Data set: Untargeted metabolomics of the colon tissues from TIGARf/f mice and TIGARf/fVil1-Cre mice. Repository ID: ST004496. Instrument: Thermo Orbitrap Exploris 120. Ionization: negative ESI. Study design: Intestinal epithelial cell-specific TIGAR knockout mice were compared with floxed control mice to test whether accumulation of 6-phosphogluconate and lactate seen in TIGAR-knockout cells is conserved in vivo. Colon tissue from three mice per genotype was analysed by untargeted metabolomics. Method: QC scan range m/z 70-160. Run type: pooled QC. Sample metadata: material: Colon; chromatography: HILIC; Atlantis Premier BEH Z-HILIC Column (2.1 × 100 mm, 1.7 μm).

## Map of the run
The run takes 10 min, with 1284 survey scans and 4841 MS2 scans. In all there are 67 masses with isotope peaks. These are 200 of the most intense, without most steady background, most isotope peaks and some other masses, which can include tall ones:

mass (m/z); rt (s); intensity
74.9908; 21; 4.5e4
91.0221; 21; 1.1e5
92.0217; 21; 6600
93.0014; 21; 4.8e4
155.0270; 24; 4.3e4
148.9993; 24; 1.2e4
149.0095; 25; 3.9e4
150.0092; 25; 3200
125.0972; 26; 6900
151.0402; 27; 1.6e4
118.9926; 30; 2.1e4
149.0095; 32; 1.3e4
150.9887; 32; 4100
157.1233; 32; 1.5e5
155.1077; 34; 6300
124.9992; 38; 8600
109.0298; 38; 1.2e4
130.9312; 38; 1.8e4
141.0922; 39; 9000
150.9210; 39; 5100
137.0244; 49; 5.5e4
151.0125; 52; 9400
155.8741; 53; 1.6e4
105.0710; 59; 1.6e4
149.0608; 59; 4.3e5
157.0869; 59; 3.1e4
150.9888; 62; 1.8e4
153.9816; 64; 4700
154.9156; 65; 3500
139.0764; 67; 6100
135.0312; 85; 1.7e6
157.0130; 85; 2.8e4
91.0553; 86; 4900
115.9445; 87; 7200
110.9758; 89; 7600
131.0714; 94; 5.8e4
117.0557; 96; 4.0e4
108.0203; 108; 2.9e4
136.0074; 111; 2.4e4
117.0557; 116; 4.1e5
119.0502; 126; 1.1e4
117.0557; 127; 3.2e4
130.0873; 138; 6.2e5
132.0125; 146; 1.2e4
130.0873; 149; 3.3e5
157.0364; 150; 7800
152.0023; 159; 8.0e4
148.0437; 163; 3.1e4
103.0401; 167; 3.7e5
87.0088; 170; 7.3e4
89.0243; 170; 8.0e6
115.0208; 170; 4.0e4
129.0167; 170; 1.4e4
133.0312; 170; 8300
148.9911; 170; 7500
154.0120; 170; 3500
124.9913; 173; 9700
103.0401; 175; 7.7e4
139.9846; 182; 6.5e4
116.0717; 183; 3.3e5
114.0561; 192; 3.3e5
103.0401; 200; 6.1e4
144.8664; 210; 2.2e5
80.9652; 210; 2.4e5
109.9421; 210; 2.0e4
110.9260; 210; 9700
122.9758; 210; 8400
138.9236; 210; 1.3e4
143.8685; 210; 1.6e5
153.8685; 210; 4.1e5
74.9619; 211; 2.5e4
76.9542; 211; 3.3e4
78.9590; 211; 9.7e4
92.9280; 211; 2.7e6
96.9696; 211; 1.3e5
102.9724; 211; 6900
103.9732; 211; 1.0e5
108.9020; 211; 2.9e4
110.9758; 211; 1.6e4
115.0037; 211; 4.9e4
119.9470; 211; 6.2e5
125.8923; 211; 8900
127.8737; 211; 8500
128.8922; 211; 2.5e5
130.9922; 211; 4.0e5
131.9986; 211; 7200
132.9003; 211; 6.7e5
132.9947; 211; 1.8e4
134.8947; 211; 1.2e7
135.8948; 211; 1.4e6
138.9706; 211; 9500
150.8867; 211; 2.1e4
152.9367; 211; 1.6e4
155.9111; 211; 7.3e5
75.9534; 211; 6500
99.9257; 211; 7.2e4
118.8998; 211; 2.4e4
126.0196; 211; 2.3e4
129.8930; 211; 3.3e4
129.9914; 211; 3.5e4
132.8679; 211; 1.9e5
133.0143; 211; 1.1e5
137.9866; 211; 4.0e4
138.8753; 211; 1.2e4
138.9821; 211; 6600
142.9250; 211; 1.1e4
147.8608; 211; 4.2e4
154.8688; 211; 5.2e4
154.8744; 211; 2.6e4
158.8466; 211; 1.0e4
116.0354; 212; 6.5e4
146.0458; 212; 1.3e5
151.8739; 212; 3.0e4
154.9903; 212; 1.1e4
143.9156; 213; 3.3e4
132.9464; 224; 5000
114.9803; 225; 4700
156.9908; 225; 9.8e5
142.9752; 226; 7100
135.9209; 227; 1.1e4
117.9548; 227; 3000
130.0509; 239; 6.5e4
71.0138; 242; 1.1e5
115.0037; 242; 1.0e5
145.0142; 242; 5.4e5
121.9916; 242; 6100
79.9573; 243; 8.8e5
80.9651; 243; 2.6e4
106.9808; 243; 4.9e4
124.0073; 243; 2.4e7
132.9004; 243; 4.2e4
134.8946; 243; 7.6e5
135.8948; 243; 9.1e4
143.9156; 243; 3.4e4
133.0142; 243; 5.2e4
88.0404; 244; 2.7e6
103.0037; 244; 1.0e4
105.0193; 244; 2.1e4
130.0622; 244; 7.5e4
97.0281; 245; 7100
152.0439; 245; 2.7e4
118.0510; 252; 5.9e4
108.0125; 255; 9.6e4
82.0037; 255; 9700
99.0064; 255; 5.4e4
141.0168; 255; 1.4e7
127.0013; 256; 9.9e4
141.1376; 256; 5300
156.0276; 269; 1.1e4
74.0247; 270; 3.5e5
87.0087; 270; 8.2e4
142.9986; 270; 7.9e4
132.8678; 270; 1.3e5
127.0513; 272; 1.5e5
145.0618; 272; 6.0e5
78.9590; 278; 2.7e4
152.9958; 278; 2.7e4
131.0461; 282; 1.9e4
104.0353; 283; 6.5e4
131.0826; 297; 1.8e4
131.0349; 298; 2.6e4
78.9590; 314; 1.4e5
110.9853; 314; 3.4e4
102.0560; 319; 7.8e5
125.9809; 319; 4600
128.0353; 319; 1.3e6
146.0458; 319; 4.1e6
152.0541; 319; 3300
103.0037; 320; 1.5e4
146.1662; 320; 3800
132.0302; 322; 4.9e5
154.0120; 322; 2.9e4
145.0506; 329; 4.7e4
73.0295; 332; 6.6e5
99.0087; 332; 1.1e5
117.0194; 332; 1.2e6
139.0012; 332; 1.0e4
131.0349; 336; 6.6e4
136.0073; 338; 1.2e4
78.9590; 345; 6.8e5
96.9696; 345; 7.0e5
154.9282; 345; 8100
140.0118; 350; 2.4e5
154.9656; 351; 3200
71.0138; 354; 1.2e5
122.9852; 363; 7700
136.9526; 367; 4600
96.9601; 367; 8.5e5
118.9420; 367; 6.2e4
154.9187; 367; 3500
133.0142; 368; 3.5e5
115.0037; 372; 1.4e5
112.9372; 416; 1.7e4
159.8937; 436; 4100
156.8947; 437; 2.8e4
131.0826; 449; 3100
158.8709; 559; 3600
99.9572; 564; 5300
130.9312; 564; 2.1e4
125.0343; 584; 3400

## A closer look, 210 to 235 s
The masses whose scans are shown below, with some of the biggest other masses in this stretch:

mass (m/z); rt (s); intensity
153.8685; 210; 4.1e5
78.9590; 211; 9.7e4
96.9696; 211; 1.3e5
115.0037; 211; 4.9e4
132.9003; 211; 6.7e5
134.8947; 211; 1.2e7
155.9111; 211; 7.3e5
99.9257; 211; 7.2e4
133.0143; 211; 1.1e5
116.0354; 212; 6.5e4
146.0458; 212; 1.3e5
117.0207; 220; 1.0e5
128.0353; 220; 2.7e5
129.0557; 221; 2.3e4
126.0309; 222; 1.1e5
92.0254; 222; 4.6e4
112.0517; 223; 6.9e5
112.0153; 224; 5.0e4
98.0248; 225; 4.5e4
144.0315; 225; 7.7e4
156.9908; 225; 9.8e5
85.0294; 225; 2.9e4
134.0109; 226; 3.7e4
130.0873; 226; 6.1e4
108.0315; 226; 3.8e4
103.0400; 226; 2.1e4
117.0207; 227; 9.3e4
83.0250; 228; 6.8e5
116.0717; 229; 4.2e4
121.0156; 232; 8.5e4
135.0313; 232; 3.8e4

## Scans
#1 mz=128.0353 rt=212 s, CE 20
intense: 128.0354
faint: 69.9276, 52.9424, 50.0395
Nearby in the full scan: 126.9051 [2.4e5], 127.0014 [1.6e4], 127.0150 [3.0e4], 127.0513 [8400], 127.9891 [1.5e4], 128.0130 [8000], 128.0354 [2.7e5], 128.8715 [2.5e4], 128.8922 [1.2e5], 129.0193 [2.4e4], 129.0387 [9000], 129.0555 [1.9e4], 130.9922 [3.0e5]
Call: Tentative composition C5H6NO3-. This ion alone may not settle the call.

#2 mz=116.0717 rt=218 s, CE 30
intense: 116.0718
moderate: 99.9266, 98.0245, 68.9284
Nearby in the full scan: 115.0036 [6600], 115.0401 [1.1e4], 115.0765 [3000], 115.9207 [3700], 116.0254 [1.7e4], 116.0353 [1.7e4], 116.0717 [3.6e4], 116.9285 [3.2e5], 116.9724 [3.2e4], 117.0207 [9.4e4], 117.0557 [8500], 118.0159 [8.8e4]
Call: Tentative composition C5H10NO2-. The spectrum may be mixed.

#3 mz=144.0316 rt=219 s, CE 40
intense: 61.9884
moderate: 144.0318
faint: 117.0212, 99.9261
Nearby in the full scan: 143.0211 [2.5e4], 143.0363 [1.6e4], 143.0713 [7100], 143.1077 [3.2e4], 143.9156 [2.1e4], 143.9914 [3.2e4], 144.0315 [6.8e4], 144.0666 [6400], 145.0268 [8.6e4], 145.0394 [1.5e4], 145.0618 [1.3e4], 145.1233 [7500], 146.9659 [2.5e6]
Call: Tentative composition C6H2N5-. Some main peaks are unassigned, so the spectrum may be mixed. The spectrum may be mixed.

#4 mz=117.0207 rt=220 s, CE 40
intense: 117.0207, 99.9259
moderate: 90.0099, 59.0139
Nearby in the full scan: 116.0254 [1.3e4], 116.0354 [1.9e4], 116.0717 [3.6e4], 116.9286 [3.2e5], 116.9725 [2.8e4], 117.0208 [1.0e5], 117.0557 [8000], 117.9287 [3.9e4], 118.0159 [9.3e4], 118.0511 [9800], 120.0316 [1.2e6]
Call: Tentative composition C5HN4-. This ion alone may not settle the call. The spectrum may be mixed.

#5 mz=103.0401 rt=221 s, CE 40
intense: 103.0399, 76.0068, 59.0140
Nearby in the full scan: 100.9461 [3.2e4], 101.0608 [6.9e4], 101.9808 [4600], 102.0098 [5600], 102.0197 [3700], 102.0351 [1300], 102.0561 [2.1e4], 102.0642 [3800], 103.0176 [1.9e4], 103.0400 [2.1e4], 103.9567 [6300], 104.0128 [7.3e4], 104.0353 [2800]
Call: The ion is C4H7O3-. This scan alone may not settle the call.

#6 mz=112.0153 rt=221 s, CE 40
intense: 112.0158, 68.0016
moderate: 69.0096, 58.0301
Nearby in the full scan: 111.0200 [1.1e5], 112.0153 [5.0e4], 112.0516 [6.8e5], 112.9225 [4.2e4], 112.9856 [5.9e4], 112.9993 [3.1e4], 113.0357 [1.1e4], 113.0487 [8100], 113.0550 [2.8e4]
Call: Ion C3H2N3O2-, likely [M-H]- of C3H3N3O2; structure open. (p = 0.98).
Peaks:
  m/z 68.0016 C2N2O-•
  m/z 69.0096 C2HN2O-
  m/z 112.0158 C3H2N3O2- (precursor)

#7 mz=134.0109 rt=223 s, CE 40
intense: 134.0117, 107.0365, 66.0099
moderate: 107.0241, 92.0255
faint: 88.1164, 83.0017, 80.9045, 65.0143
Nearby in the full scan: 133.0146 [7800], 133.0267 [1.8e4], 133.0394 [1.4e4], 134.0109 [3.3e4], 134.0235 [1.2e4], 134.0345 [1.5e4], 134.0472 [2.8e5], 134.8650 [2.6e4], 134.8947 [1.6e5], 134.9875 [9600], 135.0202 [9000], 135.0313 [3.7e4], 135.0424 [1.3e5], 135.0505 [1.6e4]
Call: Unknown. The spectrum may be mixed.

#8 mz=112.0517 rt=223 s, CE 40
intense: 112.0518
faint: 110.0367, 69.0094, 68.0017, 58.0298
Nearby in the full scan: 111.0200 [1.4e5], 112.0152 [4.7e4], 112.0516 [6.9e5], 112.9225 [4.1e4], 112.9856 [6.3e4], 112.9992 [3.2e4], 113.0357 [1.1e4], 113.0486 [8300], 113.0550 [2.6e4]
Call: Ion C4H6N3O-, likely [M-H]- of C4H7N3O; structure open. (p = 0.99).
Possible structures for C4H7N3O [M-H]- (probability):
  Creatinine, CN1CC(=O)NC1=N 0.16
  3-cyano-1,1-dimethylurea, CN(C)C(=O)NC#N 0.16
  not listed 0.68
Peaks:
  m/z 58.0298 C2H4NO-
  m/z 68.0017 C2N2O-•
  m/z 69.0094 C2HN2O-
  m/z 112.0518 C4H6N3O- (precursor)

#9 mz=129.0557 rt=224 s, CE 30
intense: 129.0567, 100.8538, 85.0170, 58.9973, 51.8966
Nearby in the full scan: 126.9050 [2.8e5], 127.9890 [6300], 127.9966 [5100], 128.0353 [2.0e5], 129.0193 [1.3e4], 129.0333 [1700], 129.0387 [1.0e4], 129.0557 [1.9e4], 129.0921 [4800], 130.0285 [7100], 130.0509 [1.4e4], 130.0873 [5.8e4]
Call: Tentative composition C6H9O3-. Some main peaks are unassigned, so the spectrum may be mixed. The spectrum may be mixed.

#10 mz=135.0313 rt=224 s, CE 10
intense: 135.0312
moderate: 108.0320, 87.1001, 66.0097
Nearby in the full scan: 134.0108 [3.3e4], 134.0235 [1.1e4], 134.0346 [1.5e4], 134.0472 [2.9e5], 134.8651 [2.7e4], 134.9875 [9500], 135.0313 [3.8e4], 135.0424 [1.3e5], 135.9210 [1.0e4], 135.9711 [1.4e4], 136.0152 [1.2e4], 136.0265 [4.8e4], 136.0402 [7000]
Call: Tentative composition C5H3N4O-. The spectrum may be mixed.

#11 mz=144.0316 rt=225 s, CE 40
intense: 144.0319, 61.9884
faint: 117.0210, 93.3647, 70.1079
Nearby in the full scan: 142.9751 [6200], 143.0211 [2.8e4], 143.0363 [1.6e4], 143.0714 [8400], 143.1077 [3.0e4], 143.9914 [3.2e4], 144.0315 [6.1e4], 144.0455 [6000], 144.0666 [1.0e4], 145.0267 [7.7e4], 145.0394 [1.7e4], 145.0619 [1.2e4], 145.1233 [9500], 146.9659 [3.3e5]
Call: Tentative composition C6H2N5-. Some main peaks are unassigned, so the spectrum may be mixed. The spectrum may be mixed.

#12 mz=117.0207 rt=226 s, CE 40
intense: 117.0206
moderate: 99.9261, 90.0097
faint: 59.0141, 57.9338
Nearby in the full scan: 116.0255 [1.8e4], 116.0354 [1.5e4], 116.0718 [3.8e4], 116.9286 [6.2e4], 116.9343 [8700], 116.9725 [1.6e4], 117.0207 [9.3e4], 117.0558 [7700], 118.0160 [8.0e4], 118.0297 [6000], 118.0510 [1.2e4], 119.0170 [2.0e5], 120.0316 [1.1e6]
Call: The ion is C5HN4-. This ion alone may not settle the call. The spectrum may be mixed.

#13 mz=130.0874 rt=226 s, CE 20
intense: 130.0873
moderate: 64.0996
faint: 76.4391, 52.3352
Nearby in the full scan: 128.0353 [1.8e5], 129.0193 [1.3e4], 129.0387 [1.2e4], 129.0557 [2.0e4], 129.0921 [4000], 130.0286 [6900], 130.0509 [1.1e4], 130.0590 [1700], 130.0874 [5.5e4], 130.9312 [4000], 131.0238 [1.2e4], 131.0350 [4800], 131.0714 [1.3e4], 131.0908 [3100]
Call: The ion is C6H12NO2-. This scan alone may not settle the call.

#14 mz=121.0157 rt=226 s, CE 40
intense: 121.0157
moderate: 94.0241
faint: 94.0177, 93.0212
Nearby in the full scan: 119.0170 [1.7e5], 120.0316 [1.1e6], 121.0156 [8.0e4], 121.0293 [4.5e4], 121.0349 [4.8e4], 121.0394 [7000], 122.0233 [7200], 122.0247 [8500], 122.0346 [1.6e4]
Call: Tentative composition C4HN4O-. The spectrum may be mixed.

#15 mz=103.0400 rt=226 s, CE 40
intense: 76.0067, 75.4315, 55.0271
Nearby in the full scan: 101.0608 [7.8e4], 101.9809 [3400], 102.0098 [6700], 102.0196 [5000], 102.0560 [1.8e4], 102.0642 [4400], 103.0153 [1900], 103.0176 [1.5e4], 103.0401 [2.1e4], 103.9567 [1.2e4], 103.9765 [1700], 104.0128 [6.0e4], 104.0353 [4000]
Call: The ion is C4H7O3-. This scan alone may not settle the call. Some main peaks are unassigned, so the spectrum may be mixed.

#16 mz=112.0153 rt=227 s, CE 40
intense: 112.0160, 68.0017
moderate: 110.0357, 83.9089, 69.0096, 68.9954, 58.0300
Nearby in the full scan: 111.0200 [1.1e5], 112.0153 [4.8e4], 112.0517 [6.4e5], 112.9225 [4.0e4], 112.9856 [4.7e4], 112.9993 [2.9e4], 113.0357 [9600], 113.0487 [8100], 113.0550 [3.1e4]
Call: Ion C3H2N3O2-, likely [M-H]- of C3H3N3O2; structure open. This scan alone may not settle the call. (p = 0.77) The spectrum may be mixed.
Peaks:
  m/z 68.0017 C2N2O-•
  m/z 69.0096 C2HN2O-
  m/z 112.0160 C3H2N3O2- (precursor)

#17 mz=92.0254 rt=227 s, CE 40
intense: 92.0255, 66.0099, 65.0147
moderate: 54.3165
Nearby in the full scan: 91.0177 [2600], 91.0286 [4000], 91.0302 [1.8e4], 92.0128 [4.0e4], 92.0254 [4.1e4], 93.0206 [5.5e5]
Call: Ion C4H2N3-, likely [M-H]- of C4H3N3; structure open. (p = 0.99) The spectrum may be mixed.
Peaks:
  m/z 65.0147 C3HN2-
  m/z 92.0255 C4H2N3- (precursor)

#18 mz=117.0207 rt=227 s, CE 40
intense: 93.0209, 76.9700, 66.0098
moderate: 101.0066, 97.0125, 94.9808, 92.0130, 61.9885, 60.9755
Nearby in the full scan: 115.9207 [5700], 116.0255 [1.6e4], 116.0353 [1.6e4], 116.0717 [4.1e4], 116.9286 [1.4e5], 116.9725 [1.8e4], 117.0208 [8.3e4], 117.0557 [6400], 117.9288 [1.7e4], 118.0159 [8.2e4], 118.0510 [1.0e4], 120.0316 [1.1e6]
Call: The ion is C5HN4-. This ion alone may not settle the call. Some main peaks are unassigned, so the spectrum may be mixed. The spectrum may be mixed.

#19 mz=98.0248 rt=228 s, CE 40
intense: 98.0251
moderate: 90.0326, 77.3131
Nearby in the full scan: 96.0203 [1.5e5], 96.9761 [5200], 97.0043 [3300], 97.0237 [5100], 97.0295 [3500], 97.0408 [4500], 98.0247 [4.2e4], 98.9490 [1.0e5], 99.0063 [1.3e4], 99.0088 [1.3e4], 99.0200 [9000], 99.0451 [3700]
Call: Tentative composition C4H4NO2-. This ion alone may not settle the call.

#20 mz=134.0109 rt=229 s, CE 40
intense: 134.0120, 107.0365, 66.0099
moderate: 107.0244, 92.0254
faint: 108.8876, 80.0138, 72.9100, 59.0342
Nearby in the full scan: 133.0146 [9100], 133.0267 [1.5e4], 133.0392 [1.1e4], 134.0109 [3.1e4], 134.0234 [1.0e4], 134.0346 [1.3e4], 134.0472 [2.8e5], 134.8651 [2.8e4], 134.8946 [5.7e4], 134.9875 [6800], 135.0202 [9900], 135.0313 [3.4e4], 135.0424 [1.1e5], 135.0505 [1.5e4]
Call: Unknown. The spectrum may be mixed.

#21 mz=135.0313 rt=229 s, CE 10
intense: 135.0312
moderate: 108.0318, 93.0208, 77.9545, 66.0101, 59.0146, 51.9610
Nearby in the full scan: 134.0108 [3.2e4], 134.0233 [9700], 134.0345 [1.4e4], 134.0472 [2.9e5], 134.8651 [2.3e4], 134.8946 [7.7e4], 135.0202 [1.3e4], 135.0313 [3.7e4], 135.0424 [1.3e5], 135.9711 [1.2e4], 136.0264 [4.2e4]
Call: Tentative composition C5H3N4O-. The call may need more than this one scan. The spectrum may be mixed.

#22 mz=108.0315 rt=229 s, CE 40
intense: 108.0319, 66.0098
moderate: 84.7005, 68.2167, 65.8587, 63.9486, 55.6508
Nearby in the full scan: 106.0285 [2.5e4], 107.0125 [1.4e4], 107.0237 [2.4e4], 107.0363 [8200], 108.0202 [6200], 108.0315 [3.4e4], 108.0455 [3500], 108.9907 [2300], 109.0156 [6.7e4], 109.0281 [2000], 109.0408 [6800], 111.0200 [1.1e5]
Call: Ion C3H2N5-, likely [M-H]- of C3H3N5; structure open.

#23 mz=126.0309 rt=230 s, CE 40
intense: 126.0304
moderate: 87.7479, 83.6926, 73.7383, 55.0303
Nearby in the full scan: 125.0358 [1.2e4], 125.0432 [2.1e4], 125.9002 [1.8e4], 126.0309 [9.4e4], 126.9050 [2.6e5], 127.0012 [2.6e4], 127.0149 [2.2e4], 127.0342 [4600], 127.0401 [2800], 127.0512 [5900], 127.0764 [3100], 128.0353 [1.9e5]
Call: Tentative composition C4H4N3O2-. This scan alone may not settle the call.

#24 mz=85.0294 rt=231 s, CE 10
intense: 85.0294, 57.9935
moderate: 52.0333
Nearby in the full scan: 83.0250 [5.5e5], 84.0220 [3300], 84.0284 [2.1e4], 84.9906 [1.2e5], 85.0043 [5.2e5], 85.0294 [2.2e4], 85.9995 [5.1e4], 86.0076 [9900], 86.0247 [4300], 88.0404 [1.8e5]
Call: The ion is C4H5O2-. This ion alone may not settle the call. The spectrum may be mixed.

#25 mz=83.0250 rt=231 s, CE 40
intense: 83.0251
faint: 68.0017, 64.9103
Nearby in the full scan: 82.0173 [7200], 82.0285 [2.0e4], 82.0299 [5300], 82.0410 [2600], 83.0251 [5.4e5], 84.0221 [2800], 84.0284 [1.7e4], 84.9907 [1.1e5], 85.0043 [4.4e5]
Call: Ion C3H3N2O-, likely [M-H]- of C3H4N2O; structure open. This scan alone may not settle the call. (p = 0.83).
Peaks:
  m/z 68.0017 C2N2O-•
  m/z 83.0251 C3H3N2O- (precursor)

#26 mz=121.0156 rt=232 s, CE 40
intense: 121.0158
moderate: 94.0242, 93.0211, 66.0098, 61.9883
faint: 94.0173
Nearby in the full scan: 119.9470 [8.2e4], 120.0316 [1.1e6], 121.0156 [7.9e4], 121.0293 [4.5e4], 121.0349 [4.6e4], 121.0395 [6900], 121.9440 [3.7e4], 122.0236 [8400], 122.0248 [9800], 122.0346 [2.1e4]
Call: Tentative composition C4HN4O-. This scan alone may not settle the call. The spectrum may be mixed.

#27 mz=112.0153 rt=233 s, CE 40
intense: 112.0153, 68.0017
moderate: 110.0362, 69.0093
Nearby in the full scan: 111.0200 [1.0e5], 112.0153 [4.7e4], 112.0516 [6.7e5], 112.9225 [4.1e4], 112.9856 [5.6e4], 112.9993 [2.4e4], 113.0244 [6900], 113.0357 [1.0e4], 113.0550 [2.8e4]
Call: Ion C3H2N3O2-, likely [M-H]- of C3H3N3O2; structure open. (p = 0.83) The spectrum may be mixed.
Peaks:
  m/z 68.0017 C2N2O-•
  m/z 69.0093 C2HN2O-
  m/z 112.0153 C3H2N3O2- (precursor)

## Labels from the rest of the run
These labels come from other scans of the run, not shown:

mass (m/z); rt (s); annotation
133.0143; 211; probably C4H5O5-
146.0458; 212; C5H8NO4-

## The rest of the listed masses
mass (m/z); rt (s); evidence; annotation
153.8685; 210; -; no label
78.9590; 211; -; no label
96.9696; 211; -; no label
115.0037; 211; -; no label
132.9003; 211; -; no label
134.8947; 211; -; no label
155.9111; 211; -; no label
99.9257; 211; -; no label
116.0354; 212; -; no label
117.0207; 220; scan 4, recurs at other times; tentatively C5HN4- (the spectrum may be mixed) (perhaps background, or a peak's tail)
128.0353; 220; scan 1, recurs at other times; tentatively C5H6NO3- (perhaps background, or a peak's tail)
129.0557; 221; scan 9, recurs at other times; tentatively C6H9O3- (the spectrum may be mixed) (perhaps background, or a peak's tail)
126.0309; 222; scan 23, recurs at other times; tentatively C4H4N3O2- (perhaps background, or a peak's tail)
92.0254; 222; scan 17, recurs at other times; probably C4H3N3 [M-H]- (the spectrum may be mixed) (perhaps background, or a peak's tail)
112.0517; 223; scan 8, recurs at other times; probably C4H7N3O [M-H]- (perhaps background, or a peak's tail)
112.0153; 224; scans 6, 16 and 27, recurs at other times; probably C3H3N3O2 [M-H]- (perhaps background, or a peak's tail)
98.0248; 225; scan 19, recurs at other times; tentatively C4H4NO2- (perhaps background, or a peak's tail)
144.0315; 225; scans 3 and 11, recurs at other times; tentatively C6H2N5- (the spectrum may be mixed) (perhaps background, or a peak's tail)
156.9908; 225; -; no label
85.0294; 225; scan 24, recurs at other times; probably C4H5O2- (the spectrum may be mixed) (perhaps background, or a peak's tail)
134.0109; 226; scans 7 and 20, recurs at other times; no label (perhaps background, or a peak's tail)
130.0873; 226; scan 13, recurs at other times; probably C6H12NO2- (perhaps background, or a peak's tail)
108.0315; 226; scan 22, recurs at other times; probably C3H3N5 [M-H]- (perhaps background, or a peak's tail)
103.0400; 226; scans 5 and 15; probably C4H7O3-
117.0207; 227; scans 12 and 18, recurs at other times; probably C5HN4- (the spectrum may be mixed) (perhaps background, or a peak's tail)
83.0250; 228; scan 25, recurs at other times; probably C3H4N2O [M-H]- (perhaps background, or a peak's tail)
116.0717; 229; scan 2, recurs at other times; tentatively C5H10NO2- (the spectrum may be mixed) (perhaps background, or a peak's tail)
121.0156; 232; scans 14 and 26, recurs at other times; tentatively C4HN4O- (the spectrum may be mixed) (perhaps background, or a peak's tail)
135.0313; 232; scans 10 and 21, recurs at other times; tentatively C5H3N4O- (the spectrum may be mixed) (perhaps background, or a peak's tail)